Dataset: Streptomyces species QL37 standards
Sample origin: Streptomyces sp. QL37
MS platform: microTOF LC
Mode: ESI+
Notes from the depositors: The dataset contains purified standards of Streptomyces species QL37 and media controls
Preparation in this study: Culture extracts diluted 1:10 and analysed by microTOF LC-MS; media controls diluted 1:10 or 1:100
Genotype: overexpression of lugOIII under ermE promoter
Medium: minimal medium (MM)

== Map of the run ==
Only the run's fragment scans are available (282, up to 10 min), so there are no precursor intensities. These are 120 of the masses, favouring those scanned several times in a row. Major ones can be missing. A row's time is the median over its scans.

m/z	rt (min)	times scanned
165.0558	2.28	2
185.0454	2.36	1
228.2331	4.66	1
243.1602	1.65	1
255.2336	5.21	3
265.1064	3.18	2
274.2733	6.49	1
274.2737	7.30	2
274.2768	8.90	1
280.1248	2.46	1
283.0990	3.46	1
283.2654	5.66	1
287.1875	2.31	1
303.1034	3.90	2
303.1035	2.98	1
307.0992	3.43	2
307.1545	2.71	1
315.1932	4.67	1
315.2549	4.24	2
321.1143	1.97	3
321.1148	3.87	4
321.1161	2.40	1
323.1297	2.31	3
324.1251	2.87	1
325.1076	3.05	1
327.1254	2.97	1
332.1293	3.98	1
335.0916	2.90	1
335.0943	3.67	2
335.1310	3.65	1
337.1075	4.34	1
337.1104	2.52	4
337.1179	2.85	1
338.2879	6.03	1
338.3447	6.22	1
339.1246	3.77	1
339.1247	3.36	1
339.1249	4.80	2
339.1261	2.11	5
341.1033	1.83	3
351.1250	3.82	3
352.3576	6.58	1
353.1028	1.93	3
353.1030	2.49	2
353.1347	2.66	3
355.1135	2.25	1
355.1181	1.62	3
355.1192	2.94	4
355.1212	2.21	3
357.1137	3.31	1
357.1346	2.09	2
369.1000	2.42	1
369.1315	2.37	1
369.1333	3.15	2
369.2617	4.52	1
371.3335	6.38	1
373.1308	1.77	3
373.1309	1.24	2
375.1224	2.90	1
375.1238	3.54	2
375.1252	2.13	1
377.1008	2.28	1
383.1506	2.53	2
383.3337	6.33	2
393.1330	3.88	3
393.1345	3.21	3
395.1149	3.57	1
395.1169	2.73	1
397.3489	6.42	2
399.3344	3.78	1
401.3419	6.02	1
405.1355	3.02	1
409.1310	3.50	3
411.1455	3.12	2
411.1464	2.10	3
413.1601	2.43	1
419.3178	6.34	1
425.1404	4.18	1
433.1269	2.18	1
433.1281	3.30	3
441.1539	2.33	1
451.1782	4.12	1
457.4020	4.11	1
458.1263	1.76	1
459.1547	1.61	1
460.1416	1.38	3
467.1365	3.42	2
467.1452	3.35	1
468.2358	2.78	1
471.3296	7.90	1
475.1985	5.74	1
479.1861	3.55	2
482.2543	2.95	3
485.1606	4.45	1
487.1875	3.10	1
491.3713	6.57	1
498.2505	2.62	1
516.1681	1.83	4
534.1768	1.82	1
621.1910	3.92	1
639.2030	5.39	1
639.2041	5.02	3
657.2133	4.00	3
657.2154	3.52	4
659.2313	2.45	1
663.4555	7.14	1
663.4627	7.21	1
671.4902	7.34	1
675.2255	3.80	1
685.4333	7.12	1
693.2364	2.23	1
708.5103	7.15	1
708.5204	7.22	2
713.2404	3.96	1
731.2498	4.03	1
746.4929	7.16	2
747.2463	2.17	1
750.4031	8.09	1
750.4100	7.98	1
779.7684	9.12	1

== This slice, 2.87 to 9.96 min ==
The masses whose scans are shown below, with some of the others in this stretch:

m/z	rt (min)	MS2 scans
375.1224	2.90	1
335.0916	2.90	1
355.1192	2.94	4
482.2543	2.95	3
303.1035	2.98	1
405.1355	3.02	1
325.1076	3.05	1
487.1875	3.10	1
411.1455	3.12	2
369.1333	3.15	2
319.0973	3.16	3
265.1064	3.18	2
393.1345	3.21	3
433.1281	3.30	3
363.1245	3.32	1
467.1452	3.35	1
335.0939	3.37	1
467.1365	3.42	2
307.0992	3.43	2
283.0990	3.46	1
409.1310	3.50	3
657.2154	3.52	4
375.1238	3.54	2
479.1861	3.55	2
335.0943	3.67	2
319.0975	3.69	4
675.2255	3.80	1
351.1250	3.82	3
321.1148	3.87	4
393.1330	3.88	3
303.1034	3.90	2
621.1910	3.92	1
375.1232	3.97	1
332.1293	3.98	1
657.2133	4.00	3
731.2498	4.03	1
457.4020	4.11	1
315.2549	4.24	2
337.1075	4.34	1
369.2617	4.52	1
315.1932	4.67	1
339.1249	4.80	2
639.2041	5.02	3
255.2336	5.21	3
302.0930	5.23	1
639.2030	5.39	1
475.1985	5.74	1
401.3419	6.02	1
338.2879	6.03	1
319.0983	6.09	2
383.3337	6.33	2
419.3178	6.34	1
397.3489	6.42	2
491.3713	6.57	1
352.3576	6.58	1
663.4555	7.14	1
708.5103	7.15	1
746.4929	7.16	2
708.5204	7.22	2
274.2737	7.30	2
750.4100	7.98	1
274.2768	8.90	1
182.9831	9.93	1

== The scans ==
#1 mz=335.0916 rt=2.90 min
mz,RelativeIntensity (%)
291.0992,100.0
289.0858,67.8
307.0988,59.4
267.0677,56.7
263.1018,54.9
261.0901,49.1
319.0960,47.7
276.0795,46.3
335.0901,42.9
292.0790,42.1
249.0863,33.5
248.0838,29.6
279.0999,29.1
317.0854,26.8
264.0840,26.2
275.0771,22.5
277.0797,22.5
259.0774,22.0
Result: Composition C20H15O5+; not identified further.
Fragment ions:
  259.0774 C18H11O2+
  261.0901 C18H13O2+
  267.0677 C16H11O4+
  279.0999 C18H15O3+
  289.0858 C19H13O3+
  307.0988 C19H15O4+
  335.0901 C20H15O5+ precursor

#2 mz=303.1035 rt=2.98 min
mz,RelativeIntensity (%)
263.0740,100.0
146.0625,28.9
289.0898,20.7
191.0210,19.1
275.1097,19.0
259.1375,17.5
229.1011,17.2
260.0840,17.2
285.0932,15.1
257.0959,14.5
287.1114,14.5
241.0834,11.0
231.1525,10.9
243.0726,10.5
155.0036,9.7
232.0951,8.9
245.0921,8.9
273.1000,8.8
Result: Best ion formula, uncertain: C20H15O3+. Some main peaks are unassigned, so the spectrum may be mixed.

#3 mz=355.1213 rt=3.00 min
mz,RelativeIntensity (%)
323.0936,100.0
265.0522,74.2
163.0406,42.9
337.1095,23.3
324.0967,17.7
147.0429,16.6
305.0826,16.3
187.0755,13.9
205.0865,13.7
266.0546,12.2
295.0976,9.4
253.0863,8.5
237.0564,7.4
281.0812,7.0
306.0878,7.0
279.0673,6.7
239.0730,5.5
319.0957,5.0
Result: Composition C20H19O6+; not identified further.
Fragment ions:
  147.0429 C9H7O2+
  163.0406 C9H7O3+
  187.0755 C12H11O2+
  205.0865 C12H13O3+
  237.0564 C15H9O3+
  239.0730 C15H11O3+
  253.0863 C16H13O3+
  265.0522 C16H9O4+
  279.0673 C17H11O4+
  281.0812 C17H13O4+
  295.0976 C18H15O4+
  305.0826 C19H13O4+
  319.0957 C20H15O4+
  323.0936 C19H15O5+
  337.1095 C20H17O5+

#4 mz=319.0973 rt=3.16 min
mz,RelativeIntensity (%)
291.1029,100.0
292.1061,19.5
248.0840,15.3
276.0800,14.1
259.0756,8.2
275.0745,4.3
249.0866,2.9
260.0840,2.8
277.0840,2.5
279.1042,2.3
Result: Composition C20H15O4+; not identified further.
Fragment ions:
  259.0756 C18H11O2+

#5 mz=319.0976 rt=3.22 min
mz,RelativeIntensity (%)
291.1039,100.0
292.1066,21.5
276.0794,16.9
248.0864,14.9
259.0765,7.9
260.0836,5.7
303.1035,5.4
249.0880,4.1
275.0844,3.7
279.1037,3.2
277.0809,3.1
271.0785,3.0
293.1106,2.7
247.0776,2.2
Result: Composition C20H15O4+; not identified further.
Fragment ions:
  259.0765 C18H11O2+

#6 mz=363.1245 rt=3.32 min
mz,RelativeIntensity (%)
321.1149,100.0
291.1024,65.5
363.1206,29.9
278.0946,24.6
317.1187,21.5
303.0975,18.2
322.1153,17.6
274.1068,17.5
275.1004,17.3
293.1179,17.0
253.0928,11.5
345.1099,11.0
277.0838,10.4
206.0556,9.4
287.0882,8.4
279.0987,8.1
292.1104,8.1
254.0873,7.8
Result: Best ion formula, uncertain: C22H19O5+.
Fragment ions:
  277.0838 C18H13O3+
  287.0882 C16H15O5+
  293.1179 C19H17O3+
  317.1187 C21H17O3+
  321.1149 C20H17O4+
  345.1099 C22H17O4+

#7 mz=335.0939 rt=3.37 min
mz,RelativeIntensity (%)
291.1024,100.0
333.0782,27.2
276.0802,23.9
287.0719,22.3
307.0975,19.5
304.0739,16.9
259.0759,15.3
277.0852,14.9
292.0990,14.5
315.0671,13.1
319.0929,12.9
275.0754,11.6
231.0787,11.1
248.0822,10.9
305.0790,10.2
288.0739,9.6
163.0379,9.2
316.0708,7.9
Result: Composition C20H15O5+; not identified further.
Fragment ions:
  163.0379 C9H7O3+
  231.0787 C17H11O+
  259.0759 C18H11O2+
  277.0852 C18H13O3+
  287.0719 C19H11O3+
  305.0790 C19H13O4+
  307.0975 C19H15O4+
Structure candidates for C20H14O5 [M+H]+, most likely first:
  COc1ccc(-c2c3c(cc4cc5c(cc24)OCO5)COC3=O)cc1 0.07
  Cc1cc2c(-c3ccc4c(c3)OCO4)c3c(cc2cc1O)COC3=O 0.04
  COc1ccc(-c2c3c(cc4ccc5c(c24)OCO5)C(=O)OC3)cc1 0.03
  none of these 0.86

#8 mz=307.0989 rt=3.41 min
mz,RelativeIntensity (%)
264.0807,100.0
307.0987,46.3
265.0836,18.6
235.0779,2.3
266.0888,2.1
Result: Composition C19H15O4+; not identified further. Possibly formed in the source.

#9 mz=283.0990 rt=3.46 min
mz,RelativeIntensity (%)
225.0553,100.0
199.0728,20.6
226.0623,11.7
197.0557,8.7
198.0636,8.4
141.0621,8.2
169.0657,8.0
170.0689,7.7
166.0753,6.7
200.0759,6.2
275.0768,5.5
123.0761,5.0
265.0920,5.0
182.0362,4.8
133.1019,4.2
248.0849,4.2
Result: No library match. No formula scored well.

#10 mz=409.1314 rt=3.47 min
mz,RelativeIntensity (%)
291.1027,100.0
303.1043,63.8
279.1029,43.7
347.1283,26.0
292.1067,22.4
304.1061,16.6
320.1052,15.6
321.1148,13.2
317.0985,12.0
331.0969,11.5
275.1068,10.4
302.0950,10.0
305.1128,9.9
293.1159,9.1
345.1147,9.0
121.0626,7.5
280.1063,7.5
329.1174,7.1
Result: Composition C23H21O7+; not identified further.
Fragment ions:
  275.1068 C19H15O2+
  279.1029 C18H15O3+
  293.1159 C19H17O3+
  303.1043 C20H15O3+
  317.0985 C17H17O6+
  321.1148 C20H17O4+
  329.1174 C22H17O3+
  331.0969 C21H15O4+
  345.1147 C22H17O4+
  347.1283 C22H19O4+

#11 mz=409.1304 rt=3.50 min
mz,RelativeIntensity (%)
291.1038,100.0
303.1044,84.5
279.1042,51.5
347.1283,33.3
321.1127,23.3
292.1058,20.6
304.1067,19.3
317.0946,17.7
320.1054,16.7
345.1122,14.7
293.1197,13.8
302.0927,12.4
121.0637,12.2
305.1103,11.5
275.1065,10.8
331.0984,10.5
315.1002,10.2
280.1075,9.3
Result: Composition C23H21O7+; not identified further.
Fragment ions:
  121.0637 C8H9O+
  275.1065 C19H15O2+
  279.1042 C18H15O3+
  293.1197 C19H17O3+
  303.1044 C20H15O3+
  315.1002 C21H15O3+
  321.1127 C20H17O4+
  331.0984 C21H15O4+
  345.1122 C22H17O4+
  347.1283 C22H19O4+

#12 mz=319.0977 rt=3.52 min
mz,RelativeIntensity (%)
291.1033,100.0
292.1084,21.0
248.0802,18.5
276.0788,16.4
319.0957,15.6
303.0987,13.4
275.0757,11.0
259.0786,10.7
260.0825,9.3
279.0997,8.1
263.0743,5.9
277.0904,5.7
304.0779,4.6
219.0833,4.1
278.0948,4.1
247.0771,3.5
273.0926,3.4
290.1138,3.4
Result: Composition C20H15O4+; not identified further.

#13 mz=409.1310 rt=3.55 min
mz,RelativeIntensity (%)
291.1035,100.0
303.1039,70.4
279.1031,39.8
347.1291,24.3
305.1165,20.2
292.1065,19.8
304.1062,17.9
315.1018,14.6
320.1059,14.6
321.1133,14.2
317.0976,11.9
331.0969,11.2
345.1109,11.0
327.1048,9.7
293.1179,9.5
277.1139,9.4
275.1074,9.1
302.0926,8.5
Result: Composition C23H21O7+; not identified further.
Fragment ions:
  275.1074 C19H15O2+
  279.1031 C18H15O3+
  293.1179 C19H17O3+
  303.1039 C20H15O3+
  305.1165 C20H17O3+
  315.1018 C21H15O3+
  321.1133 C20H17O4+
  327.1048 C22H15O3+
  331.0969 C21H15O4+
  345.1109 C22H17O4+
  347.1291 C22H19O4+

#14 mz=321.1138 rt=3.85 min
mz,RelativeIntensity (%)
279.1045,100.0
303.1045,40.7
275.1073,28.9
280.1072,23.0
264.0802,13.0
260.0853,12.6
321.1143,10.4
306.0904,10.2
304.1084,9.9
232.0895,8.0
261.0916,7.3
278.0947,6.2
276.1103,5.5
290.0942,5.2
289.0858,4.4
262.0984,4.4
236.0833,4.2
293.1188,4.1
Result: Best ion formula, uncertain: C20H17O4+.
Fragment ions:
  261.0916 C18H13O2+
  275.1073 C19H15O2+
  279.1045 C18H15O3+
  289.0858 C19H13O3+
  293.1188 C19H17O3+
  303.1045 C20H15O3+
  321.1143 C20H17O4+ precursor

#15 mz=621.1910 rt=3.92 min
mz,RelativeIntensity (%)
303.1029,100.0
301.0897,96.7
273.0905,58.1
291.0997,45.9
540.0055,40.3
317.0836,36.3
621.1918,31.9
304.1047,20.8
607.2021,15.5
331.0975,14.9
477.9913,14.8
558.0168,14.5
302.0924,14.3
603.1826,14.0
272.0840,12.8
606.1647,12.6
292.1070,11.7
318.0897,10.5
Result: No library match. Ranked ion formulas (unconfirmed): C35H29N2O9+, score 0.11.

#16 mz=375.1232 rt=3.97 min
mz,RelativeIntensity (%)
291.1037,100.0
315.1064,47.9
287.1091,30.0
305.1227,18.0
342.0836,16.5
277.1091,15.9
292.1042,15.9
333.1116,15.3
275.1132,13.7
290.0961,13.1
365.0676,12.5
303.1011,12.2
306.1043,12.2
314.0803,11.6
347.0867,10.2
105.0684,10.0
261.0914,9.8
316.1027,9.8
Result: Best ion formula, uncertain: C23H19O5+. This scan alone may not settle the call.

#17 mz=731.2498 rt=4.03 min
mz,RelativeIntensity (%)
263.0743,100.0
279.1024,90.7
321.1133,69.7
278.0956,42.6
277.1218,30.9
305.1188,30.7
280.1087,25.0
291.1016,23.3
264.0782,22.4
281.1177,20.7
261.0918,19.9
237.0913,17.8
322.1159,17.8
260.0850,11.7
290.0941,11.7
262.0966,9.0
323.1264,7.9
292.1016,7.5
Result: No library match. Ranked ion formulas (unconfirmed): C26H43N4O20+, score 0.09.

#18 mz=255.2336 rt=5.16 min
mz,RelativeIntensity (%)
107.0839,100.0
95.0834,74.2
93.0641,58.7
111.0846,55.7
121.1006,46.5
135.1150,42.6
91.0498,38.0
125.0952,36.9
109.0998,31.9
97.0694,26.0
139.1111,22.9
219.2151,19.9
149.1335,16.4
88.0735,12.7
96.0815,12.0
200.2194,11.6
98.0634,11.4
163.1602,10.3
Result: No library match. No formula scored well.

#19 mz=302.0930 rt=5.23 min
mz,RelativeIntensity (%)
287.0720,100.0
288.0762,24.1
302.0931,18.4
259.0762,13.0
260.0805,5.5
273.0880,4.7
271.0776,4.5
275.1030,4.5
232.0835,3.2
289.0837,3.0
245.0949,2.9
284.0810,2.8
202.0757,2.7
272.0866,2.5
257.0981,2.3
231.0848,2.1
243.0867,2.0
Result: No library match. Ranked ion formulas (unconfirmed): C15H13FN3O3+, score 0.38.

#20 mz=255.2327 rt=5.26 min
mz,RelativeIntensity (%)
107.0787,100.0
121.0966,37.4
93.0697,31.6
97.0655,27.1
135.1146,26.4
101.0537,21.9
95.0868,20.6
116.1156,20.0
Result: Best ion formula, uncertain: C16H31O2+. Some main peaks are unassigned, so the spectrum may be mixed.

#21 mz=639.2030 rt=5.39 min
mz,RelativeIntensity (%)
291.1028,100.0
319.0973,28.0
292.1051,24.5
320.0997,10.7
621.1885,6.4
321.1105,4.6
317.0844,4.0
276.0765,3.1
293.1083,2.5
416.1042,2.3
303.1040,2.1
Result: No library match. Ranked ion formulas (unconfirmed): C21H40N2O18P+, score 0.11; C35H31N2O10+, score 0.10; C28H35N2O15+, score 0.09.

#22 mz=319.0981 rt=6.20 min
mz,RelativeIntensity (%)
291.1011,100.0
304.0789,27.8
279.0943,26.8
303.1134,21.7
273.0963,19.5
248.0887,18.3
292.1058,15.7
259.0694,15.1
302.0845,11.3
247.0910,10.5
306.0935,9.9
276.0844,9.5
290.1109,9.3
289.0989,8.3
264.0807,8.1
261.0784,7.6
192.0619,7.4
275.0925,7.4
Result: Best ion formula, uncertain: C20H15O4+. Some main peaks are unassigned, so the spectrum may be mixed.

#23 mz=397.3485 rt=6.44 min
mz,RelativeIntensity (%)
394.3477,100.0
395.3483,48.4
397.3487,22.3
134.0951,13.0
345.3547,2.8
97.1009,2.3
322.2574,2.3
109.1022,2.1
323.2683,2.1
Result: Best ion formula, uncertain: C28H45O+. This scan alone may not settle the call. Some main peaks are unassigned, so the spectrum may be mixed.

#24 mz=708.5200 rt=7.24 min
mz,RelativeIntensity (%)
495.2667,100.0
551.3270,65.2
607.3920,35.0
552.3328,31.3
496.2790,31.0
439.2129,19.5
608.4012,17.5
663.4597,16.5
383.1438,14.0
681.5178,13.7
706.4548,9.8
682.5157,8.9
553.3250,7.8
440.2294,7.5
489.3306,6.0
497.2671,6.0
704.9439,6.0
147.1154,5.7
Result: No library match. Ranked ion formulas (unconfirmed): C44H70NO6+, score 0.09. Neutral losses: C2H7N to 663.4597.

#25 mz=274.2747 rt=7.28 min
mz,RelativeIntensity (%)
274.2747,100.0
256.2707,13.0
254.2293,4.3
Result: Composition C16H36NO2+; not identified further. This scan alone may not settle the call.

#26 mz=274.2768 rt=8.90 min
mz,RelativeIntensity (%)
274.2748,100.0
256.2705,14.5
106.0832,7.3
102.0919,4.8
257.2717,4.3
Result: Best ion formula, uncertain: C16H36NO2+.

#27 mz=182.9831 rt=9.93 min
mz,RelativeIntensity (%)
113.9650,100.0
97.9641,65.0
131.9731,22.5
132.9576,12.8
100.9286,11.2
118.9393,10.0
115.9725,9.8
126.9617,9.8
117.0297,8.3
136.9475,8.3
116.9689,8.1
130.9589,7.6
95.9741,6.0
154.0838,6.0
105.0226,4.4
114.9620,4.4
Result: Likely inorganic or metal-containing ion.

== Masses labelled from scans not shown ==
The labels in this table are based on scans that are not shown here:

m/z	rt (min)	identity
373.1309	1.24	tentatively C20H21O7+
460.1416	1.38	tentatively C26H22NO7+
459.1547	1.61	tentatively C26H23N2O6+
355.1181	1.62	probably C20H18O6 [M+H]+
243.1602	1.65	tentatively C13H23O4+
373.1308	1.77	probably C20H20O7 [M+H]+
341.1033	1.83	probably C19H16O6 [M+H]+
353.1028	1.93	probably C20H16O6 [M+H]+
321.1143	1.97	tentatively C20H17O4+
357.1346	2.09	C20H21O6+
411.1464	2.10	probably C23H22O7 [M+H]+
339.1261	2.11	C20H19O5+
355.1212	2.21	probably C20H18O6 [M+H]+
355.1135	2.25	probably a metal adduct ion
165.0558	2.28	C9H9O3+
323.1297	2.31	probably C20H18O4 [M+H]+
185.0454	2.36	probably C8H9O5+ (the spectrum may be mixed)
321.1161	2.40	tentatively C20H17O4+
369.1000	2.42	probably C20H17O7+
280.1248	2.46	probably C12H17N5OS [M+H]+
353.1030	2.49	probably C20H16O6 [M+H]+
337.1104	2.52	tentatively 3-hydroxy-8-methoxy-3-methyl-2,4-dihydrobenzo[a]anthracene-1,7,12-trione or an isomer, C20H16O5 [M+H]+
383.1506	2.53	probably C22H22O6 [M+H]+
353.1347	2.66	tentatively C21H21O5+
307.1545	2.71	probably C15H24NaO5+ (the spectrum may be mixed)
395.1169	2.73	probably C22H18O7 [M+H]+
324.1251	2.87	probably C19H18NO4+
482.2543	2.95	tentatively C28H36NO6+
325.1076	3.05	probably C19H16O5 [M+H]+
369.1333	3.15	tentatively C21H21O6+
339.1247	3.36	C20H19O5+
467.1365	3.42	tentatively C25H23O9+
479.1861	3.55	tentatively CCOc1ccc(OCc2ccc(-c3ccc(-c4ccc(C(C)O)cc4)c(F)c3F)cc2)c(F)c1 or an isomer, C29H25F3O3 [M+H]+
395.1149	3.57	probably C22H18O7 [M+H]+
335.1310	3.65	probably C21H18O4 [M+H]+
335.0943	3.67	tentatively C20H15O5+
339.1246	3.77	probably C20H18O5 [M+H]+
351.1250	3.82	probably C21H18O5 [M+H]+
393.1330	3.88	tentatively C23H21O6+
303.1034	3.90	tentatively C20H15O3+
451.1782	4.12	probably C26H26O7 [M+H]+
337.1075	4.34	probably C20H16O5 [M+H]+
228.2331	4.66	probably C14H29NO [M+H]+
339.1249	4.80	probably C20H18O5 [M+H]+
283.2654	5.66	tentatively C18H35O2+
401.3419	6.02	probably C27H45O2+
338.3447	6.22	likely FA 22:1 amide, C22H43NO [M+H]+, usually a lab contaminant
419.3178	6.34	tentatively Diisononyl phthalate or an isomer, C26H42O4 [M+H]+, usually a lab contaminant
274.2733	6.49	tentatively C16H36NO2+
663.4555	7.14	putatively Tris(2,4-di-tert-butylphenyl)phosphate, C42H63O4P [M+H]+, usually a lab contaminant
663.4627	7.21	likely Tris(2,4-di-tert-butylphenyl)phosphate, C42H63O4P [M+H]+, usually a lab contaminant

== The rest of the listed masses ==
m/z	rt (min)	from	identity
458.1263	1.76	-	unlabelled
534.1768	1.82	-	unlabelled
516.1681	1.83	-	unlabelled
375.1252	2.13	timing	probably [M+H-2H2O]+ of the molecule that gives 411.1464 (C23H22O7)
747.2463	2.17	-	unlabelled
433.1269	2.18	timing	probably [M+Na]+ of the molecule that gives 411.1464 (C23H22O7)
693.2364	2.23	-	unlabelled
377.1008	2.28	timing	probably [M+Na]+ of the molecule that gives 355.1212 (C20H18O6)
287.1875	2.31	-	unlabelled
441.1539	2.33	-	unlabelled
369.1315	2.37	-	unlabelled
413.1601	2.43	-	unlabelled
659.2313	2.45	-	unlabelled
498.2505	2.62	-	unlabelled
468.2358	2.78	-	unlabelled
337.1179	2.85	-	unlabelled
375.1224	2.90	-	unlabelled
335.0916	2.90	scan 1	C20H15O5+
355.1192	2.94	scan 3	C20H19O6+
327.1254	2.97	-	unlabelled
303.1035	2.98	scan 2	tentatively C20H15O3+ (the spectrum may be mixed)
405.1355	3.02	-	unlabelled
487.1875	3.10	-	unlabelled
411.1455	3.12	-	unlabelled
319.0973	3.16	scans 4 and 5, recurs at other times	C20H15O4+ (perhaps background, or a peak's tail)
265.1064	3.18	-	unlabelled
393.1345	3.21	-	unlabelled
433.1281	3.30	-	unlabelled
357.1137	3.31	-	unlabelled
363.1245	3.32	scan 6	tentatively C22H19O5+
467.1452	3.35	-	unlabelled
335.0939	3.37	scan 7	C20H15O5+
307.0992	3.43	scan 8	probably C19H15O4+
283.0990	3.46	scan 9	unlabelled
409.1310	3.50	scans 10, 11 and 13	C23H21O7+
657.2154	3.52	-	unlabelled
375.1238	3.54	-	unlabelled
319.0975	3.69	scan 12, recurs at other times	C20H15O4+ (perhaps background, or a peak's tail)
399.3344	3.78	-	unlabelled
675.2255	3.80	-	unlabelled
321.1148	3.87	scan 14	tentatively C20H17O4+
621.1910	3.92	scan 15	unlabelled
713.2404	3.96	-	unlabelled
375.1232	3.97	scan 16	tentatively C23H19O5+
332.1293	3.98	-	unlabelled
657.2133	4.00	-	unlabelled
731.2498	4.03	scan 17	unlabelled
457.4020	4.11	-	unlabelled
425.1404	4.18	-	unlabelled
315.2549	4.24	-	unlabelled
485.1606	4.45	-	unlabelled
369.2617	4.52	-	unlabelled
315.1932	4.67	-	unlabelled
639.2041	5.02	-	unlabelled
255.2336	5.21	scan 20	tentatively C16H31O2+ (the spectrum may be mixed)
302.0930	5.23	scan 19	unlabelled
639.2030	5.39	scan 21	unlabelled
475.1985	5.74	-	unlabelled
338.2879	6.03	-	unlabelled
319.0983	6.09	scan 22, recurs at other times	tentatively C20H15O4+ (the spectrum may be mixed) (perhaps background, or a peak's tail)
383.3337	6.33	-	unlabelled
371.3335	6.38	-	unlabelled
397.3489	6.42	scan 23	tentatively C28H45O+ (the spectrum may be mixed)
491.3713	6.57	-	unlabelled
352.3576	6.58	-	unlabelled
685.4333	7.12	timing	probably [M+Na]+ of the molecule that gives 663.4555 (putatively Tris(2,4-di-tert-butylphenyl)phosphate), usually a lab contaminant
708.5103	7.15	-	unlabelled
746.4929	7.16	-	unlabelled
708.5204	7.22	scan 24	unlabelled
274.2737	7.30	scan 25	probably C16H36NO2+
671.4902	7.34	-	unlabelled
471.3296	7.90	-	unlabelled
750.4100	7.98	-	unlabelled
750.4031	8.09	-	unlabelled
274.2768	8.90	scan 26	tentatively C16H36NO2+
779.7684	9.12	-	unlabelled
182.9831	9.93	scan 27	probably an inorganic or metal-containing ion

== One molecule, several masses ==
- At 2.10 min, 3 masses probably come from one molecule, C23H22O7: 411.1464 [M+H]+, 433.1269 [M+Na]+ and 375.1252 [M+H-2H2O]+.
- At 2.21 min, 2 masses probably come from one molecule, C20H18O6: 355.1212 [M+H]+ and 377.1008 [M+Na]+.
- At 7.14 min, 2 masses probably come from one molecule, putatively Tris(2,4-di-tert-butylphenyl)phosphate (C42H63O4P), usually a lab contaminant: 663.4555 [M+H]+ and 685.4333 [M+Na]+.